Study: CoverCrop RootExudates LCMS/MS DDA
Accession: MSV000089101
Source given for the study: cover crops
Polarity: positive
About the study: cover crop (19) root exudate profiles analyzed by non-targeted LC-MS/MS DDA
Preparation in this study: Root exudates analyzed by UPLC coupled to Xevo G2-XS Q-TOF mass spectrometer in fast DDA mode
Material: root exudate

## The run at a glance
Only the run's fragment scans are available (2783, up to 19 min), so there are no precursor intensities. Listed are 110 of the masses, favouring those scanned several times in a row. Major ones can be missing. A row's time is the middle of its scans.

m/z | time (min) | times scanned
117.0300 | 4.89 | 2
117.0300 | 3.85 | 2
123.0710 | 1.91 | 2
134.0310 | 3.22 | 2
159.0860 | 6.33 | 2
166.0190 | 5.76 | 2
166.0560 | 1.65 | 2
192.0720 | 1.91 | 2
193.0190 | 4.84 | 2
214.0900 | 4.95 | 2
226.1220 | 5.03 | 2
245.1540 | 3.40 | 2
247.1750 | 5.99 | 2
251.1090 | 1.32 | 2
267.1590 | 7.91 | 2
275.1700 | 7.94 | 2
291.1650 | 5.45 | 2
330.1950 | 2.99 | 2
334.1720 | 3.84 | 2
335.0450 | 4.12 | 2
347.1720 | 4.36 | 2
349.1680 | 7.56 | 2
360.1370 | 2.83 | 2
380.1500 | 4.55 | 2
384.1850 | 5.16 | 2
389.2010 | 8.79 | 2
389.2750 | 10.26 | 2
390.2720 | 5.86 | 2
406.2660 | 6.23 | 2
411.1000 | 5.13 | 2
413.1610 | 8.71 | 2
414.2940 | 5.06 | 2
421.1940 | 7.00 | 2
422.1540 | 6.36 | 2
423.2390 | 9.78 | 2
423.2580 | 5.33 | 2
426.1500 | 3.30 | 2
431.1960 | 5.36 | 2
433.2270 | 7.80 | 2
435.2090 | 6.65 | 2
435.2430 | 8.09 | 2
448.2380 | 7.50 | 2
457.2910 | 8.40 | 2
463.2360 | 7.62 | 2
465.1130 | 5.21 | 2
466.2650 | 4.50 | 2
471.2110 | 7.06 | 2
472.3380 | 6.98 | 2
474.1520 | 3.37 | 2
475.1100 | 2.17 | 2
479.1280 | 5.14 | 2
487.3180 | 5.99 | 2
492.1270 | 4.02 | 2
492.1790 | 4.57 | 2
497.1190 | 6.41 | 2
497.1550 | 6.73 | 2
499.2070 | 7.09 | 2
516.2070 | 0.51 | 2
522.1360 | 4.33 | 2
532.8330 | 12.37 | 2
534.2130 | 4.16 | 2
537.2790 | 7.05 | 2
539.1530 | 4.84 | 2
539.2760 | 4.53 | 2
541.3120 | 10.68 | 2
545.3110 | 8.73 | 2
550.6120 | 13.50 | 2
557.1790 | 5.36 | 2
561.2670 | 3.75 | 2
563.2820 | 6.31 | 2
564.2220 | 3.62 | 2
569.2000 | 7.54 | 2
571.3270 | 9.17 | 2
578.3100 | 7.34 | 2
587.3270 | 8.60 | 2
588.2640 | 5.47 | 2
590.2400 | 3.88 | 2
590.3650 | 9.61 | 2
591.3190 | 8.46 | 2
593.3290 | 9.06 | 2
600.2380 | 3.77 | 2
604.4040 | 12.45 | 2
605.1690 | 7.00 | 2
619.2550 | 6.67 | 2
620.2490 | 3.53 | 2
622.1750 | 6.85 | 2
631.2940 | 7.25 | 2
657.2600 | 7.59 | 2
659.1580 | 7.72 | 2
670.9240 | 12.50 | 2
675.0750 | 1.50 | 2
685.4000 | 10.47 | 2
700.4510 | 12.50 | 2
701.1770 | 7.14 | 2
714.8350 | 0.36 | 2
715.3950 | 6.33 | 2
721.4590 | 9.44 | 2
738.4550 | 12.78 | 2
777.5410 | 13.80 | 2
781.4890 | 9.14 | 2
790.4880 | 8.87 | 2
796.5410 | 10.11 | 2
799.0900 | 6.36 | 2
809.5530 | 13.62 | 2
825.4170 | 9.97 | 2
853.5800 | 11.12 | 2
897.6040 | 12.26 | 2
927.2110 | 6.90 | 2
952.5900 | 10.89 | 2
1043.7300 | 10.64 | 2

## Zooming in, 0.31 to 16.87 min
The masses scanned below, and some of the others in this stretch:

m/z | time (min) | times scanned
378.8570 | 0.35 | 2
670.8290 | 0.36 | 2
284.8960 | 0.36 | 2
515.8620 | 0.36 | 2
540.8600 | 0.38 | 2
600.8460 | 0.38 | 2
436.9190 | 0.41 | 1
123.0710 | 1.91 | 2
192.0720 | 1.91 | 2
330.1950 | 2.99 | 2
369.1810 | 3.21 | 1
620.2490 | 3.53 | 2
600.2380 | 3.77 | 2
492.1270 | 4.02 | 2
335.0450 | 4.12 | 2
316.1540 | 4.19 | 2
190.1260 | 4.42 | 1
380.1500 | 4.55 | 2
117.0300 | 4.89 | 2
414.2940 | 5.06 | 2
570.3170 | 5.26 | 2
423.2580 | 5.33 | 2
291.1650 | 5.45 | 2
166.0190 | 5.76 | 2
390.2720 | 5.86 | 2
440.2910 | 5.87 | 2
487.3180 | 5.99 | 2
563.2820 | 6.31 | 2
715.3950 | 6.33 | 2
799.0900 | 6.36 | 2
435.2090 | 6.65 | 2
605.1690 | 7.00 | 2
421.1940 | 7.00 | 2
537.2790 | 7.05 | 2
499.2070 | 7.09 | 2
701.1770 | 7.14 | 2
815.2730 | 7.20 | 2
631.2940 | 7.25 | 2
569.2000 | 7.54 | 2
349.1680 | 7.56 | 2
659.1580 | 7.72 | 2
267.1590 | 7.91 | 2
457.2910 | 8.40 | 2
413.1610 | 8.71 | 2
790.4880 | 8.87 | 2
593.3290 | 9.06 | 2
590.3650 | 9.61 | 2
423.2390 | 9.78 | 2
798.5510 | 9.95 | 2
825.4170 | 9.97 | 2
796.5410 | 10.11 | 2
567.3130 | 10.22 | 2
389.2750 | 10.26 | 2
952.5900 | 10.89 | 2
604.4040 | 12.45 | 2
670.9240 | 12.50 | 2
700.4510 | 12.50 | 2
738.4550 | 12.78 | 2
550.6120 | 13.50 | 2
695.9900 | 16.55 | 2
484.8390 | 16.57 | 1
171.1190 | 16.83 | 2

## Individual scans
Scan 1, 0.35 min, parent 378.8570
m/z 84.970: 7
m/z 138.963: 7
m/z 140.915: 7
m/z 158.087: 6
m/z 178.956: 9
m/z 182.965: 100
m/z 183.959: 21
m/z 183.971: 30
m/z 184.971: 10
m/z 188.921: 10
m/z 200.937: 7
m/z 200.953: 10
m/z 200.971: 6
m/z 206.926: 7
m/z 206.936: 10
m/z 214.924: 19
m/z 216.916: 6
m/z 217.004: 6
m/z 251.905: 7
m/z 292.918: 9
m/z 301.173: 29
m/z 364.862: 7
Reads as inorganic or metal-containing ion.

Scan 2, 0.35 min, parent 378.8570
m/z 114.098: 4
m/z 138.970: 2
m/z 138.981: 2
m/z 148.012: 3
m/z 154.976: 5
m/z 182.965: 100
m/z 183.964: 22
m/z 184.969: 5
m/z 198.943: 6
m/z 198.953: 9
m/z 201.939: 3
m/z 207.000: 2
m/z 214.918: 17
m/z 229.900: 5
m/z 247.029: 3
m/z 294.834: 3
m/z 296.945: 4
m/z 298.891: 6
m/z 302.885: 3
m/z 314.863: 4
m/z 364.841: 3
Reads as inorganic or metal-containing ion.

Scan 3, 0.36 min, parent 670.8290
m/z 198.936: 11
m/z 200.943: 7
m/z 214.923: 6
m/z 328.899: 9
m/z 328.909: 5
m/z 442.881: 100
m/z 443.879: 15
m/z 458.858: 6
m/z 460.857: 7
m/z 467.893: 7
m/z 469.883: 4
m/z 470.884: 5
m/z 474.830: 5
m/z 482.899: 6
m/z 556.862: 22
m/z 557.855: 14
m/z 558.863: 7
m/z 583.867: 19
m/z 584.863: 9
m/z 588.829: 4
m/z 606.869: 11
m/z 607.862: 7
Reads as inorganic or metal-containing ion.

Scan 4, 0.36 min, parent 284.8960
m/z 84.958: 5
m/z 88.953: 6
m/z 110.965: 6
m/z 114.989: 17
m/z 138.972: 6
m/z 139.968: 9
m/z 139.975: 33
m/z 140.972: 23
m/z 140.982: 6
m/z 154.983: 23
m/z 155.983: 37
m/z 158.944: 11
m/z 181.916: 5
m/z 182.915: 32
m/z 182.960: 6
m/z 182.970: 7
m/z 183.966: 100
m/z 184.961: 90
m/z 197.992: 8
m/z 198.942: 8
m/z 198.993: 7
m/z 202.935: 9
Reads as inorganic or metal-containing ion.

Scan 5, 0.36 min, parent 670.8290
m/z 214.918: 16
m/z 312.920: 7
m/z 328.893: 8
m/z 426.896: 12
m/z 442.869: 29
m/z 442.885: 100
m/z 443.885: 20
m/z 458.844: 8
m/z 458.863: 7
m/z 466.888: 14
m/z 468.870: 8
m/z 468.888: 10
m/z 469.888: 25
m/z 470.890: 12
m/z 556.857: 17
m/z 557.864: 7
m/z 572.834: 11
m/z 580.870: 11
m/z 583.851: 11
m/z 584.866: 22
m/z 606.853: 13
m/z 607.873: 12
Reads as inorganic or metal-containing ion.

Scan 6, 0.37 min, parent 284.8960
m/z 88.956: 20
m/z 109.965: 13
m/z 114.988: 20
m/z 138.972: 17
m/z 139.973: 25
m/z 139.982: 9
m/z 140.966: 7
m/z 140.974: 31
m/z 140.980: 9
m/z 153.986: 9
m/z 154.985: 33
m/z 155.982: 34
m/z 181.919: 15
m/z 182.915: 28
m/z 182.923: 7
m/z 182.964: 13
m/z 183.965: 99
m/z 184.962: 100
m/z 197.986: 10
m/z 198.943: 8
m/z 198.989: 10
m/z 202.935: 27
Reads as inorganic or metal-containing ion.

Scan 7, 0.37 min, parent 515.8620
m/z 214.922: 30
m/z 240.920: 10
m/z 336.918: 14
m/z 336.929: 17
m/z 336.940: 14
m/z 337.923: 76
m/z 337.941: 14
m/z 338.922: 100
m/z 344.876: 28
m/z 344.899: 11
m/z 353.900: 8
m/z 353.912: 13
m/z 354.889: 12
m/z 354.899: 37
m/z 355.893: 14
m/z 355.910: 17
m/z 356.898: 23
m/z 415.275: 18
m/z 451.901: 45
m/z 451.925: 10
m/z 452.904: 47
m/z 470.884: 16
Reads as inorganic or metal-containing ion.

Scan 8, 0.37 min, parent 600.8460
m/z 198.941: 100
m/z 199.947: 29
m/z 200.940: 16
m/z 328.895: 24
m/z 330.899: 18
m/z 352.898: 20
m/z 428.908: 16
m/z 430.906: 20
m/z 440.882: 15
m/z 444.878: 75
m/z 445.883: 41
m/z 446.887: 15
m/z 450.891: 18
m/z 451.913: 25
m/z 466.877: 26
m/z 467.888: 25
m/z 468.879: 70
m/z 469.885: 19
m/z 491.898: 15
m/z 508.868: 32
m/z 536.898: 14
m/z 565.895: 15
Reads as inorganic or metal-containing ion.

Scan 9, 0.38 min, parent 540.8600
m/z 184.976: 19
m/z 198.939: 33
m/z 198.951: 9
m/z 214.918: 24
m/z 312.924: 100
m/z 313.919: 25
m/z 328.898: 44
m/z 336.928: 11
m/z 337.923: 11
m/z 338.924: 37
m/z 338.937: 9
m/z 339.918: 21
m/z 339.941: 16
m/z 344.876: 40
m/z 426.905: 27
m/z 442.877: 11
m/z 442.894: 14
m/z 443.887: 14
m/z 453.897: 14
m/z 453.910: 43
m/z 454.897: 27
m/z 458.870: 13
Reads as inorganic or metal-containing ion.

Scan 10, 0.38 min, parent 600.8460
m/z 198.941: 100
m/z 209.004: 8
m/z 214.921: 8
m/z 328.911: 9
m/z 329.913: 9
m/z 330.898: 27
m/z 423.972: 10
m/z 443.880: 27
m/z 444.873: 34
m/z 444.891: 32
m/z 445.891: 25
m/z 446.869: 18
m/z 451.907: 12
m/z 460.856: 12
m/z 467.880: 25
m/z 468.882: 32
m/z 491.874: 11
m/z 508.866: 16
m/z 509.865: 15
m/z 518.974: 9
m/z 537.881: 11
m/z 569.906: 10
Reads as inorganic or metal-containing ion.

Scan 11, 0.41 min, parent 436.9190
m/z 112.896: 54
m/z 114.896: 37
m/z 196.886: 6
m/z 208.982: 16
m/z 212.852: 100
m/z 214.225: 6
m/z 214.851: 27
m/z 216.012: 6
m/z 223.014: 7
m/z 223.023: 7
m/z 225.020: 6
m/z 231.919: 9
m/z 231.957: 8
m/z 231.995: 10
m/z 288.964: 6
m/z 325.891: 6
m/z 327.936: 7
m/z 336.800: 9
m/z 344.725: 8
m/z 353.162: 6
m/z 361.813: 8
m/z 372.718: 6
Reads as inorganic or metal-containing ion.

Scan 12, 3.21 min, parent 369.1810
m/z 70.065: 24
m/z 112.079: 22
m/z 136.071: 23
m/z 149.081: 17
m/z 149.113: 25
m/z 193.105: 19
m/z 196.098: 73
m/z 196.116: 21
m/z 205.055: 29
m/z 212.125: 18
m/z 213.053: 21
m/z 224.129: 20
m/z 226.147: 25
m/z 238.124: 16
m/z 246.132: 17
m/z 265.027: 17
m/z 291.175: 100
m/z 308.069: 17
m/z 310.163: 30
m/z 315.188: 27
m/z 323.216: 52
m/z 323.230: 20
Tentative composition C21H25N2O4+.

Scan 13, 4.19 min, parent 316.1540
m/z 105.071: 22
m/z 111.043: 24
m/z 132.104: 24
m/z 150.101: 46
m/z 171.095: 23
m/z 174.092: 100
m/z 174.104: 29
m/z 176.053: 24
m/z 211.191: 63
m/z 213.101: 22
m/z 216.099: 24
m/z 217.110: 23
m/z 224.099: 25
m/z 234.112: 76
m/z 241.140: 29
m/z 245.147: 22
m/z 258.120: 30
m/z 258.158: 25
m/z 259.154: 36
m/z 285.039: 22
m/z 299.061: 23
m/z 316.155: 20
Tentative composition C18H22NO4+. Some main peaks are unassigned, so the spectrum may be mixed.

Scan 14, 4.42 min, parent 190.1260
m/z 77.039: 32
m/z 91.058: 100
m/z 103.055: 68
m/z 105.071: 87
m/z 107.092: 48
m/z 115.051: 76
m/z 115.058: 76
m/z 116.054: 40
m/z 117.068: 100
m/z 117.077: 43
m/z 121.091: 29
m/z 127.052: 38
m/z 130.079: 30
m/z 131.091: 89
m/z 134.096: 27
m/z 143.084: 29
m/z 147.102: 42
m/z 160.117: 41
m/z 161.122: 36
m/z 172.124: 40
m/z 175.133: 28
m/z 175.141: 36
Tentative composition C9H20NOS+. Some main peaks are unassigned, so the spectrum may be mixed.

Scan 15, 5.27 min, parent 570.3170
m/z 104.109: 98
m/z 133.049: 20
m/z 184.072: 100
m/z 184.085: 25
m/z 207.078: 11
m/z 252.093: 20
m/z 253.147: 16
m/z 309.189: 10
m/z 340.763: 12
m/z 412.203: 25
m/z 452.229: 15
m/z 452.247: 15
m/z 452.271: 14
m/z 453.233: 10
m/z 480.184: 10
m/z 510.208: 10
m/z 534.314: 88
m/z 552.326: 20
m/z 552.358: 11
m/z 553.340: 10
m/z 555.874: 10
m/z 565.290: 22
Tentative composition C29H49NO8P+. This scan alone may not settle the call.

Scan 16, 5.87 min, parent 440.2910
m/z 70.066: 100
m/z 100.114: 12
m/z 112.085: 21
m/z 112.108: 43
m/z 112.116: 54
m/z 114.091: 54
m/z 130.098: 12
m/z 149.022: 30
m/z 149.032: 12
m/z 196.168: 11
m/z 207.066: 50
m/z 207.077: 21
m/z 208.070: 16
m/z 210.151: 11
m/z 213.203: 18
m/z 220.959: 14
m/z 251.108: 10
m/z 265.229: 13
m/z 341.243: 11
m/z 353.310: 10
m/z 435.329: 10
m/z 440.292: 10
Tentative composition C26H38N3O3+.
Annotated peaks: 70.066 C4H8N+ | 114.091 C6H12NO+ | 130.098 C5H12N3O+ | 196.168 C12H22NO+ | 207.077 C10H11N2O3+ | 210.151 C12H20NO2+ | 251.108 C17H15O2+ (loss of C9H23N3O) | 265.229 C16H29N2O+ (loss of C10H9NO2) | 440.292 precursor
Candidates for C26H37N3O3 [M+H]+, with the chance of each: 0.48 MN-25, COc1cccc2c(C(=O)NC3C4(C)CCC(C4)C3(C)C)cn(CCN3CCOCC3)c12 | 0.52 none of these

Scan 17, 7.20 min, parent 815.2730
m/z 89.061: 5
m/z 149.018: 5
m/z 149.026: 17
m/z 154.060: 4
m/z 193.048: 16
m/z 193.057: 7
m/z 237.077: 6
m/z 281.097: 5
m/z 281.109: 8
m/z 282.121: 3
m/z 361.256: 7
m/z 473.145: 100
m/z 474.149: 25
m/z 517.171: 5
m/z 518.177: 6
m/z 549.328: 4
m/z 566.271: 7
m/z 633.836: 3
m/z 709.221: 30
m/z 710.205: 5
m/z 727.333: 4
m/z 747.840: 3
C40H47O18+; most likely C40H46O18 as [M+H]+. No structure assigned. Class: Benzene and substituted derivatives.
Annotated peaks: 89.061 C4H9O2+ | 193.048 C10H9O4+ | 237.077 C12H13O5+ | 281.097 C21H13O+ | 473.145 C24H25O10+ | 517.171 C26H29O11+
Candidates for C40H46O18 [M+H]+, with the chance of each: 0.18 O=C(OCCOCCO)c1ccc(C(=O)OCCOCCOC(=O)c2ccc(C(=O)OCCOCCOC(=O)c3ccc(C(=O)OCCOCCO)cc3)cc2)cc1 | 0.03 O=C(OCCOCCO)c1ccccc1C(=O)OCCOCCOC(=O)c1ccccc1C(=O)OCCOCCOC(=O)c1ccccc1C(=O)OCCOCCO (in silico) | 0.79 none of these

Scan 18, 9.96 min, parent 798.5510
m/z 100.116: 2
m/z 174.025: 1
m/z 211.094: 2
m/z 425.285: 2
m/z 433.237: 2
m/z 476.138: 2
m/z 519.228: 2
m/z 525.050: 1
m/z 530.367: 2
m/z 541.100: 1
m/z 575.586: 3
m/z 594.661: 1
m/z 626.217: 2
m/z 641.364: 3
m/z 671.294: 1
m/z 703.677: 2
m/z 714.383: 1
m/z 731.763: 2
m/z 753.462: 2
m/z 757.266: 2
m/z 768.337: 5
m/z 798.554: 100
Tentative composition C40H78NO14+. The selected precursor is its M+2 isotope peak.

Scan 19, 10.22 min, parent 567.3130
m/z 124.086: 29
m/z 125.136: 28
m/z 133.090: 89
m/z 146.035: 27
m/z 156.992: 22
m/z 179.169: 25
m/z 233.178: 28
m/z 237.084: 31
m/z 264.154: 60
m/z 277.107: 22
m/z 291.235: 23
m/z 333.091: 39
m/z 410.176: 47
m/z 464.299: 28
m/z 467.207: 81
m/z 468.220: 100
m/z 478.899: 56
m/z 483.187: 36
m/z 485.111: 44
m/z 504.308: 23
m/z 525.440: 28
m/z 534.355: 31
Tentative composition C25H52NaO10S+. The call may need more than this one scan.

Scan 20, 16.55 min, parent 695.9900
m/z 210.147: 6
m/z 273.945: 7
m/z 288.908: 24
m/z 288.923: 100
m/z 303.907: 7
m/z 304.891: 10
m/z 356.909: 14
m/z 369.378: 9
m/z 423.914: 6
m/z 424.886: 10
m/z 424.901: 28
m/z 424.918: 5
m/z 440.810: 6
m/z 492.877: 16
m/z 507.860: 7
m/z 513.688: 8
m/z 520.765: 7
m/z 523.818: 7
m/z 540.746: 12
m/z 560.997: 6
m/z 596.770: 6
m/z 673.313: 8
Reads as inorganic or metal-containing ion.

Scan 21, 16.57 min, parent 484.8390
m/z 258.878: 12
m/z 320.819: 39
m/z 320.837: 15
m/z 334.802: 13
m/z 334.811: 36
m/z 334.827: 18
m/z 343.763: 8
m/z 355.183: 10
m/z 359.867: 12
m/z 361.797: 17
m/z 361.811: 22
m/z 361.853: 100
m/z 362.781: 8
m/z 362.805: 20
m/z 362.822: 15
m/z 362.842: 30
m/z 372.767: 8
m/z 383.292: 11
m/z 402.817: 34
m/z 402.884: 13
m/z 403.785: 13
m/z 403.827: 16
Reads as inorganic or metal-containing ion.

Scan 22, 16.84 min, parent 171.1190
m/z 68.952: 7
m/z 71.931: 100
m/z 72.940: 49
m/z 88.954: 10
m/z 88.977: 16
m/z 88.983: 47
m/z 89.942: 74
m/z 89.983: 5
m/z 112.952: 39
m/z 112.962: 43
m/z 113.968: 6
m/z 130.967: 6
Reads as inorganic or metal-containing ion.

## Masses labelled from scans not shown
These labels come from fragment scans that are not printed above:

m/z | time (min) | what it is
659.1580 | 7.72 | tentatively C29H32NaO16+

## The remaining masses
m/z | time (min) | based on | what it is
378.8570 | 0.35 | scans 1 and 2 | probably an inorganic or metal-containing ion
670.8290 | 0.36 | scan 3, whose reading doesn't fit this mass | unassigned
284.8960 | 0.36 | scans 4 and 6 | probably an inorganic or metal-containing ion
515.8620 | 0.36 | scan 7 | probably an inorganic or metal-containing ion
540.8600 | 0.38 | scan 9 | probably an inorganic or metal-containing ion
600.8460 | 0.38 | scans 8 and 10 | probably an inorganic or metal-containing ion
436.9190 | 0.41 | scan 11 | probably an inorganic or metal-containing ion
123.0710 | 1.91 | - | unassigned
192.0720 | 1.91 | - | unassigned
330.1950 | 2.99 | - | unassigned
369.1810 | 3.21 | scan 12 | tentatively C21H25N2O4+
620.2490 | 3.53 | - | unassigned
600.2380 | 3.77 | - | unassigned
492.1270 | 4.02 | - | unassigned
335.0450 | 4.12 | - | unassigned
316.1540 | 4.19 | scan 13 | tentatively C18H22NO4+ (the spectrum may be mixed)
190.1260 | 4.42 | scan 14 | tentatively C9H20NOS+ (the spectrum may be mixed)
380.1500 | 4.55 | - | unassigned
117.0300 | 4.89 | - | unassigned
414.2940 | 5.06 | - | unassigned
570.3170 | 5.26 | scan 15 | tentatively C29H49NO8P+
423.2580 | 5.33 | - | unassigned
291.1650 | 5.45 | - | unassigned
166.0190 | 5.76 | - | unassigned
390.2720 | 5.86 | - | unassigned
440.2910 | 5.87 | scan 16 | tentatively C26H38N3O3+
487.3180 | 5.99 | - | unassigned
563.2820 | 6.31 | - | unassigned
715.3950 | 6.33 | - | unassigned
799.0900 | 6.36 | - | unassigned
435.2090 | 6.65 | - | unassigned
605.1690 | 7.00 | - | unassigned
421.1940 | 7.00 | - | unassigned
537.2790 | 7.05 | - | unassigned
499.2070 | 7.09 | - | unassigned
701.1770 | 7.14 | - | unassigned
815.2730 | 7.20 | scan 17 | probably C40H46O18 [M+H]+
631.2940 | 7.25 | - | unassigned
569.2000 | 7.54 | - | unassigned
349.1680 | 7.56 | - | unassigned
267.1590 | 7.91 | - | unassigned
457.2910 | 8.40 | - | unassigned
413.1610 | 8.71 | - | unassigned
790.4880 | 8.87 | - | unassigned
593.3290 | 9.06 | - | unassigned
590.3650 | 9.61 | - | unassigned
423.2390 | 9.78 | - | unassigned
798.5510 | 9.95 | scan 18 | perhaps an isotope peak of C40H78NO14+
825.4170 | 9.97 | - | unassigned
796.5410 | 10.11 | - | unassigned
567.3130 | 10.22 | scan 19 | tentatively C25H52NaO10S+
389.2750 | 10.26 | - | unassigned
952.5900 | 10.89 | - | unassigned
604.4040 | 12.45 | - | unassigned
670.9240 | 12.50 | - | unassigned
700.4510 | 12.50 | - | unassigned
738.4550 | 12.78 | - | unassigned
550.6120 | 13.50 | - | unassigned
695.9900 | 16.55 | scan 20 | probably an inorganic or metal-containing ion
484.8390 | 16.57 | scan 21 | probably an inorganic or metal-containing ion
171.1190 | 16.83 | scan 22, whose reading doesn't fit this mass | unassigned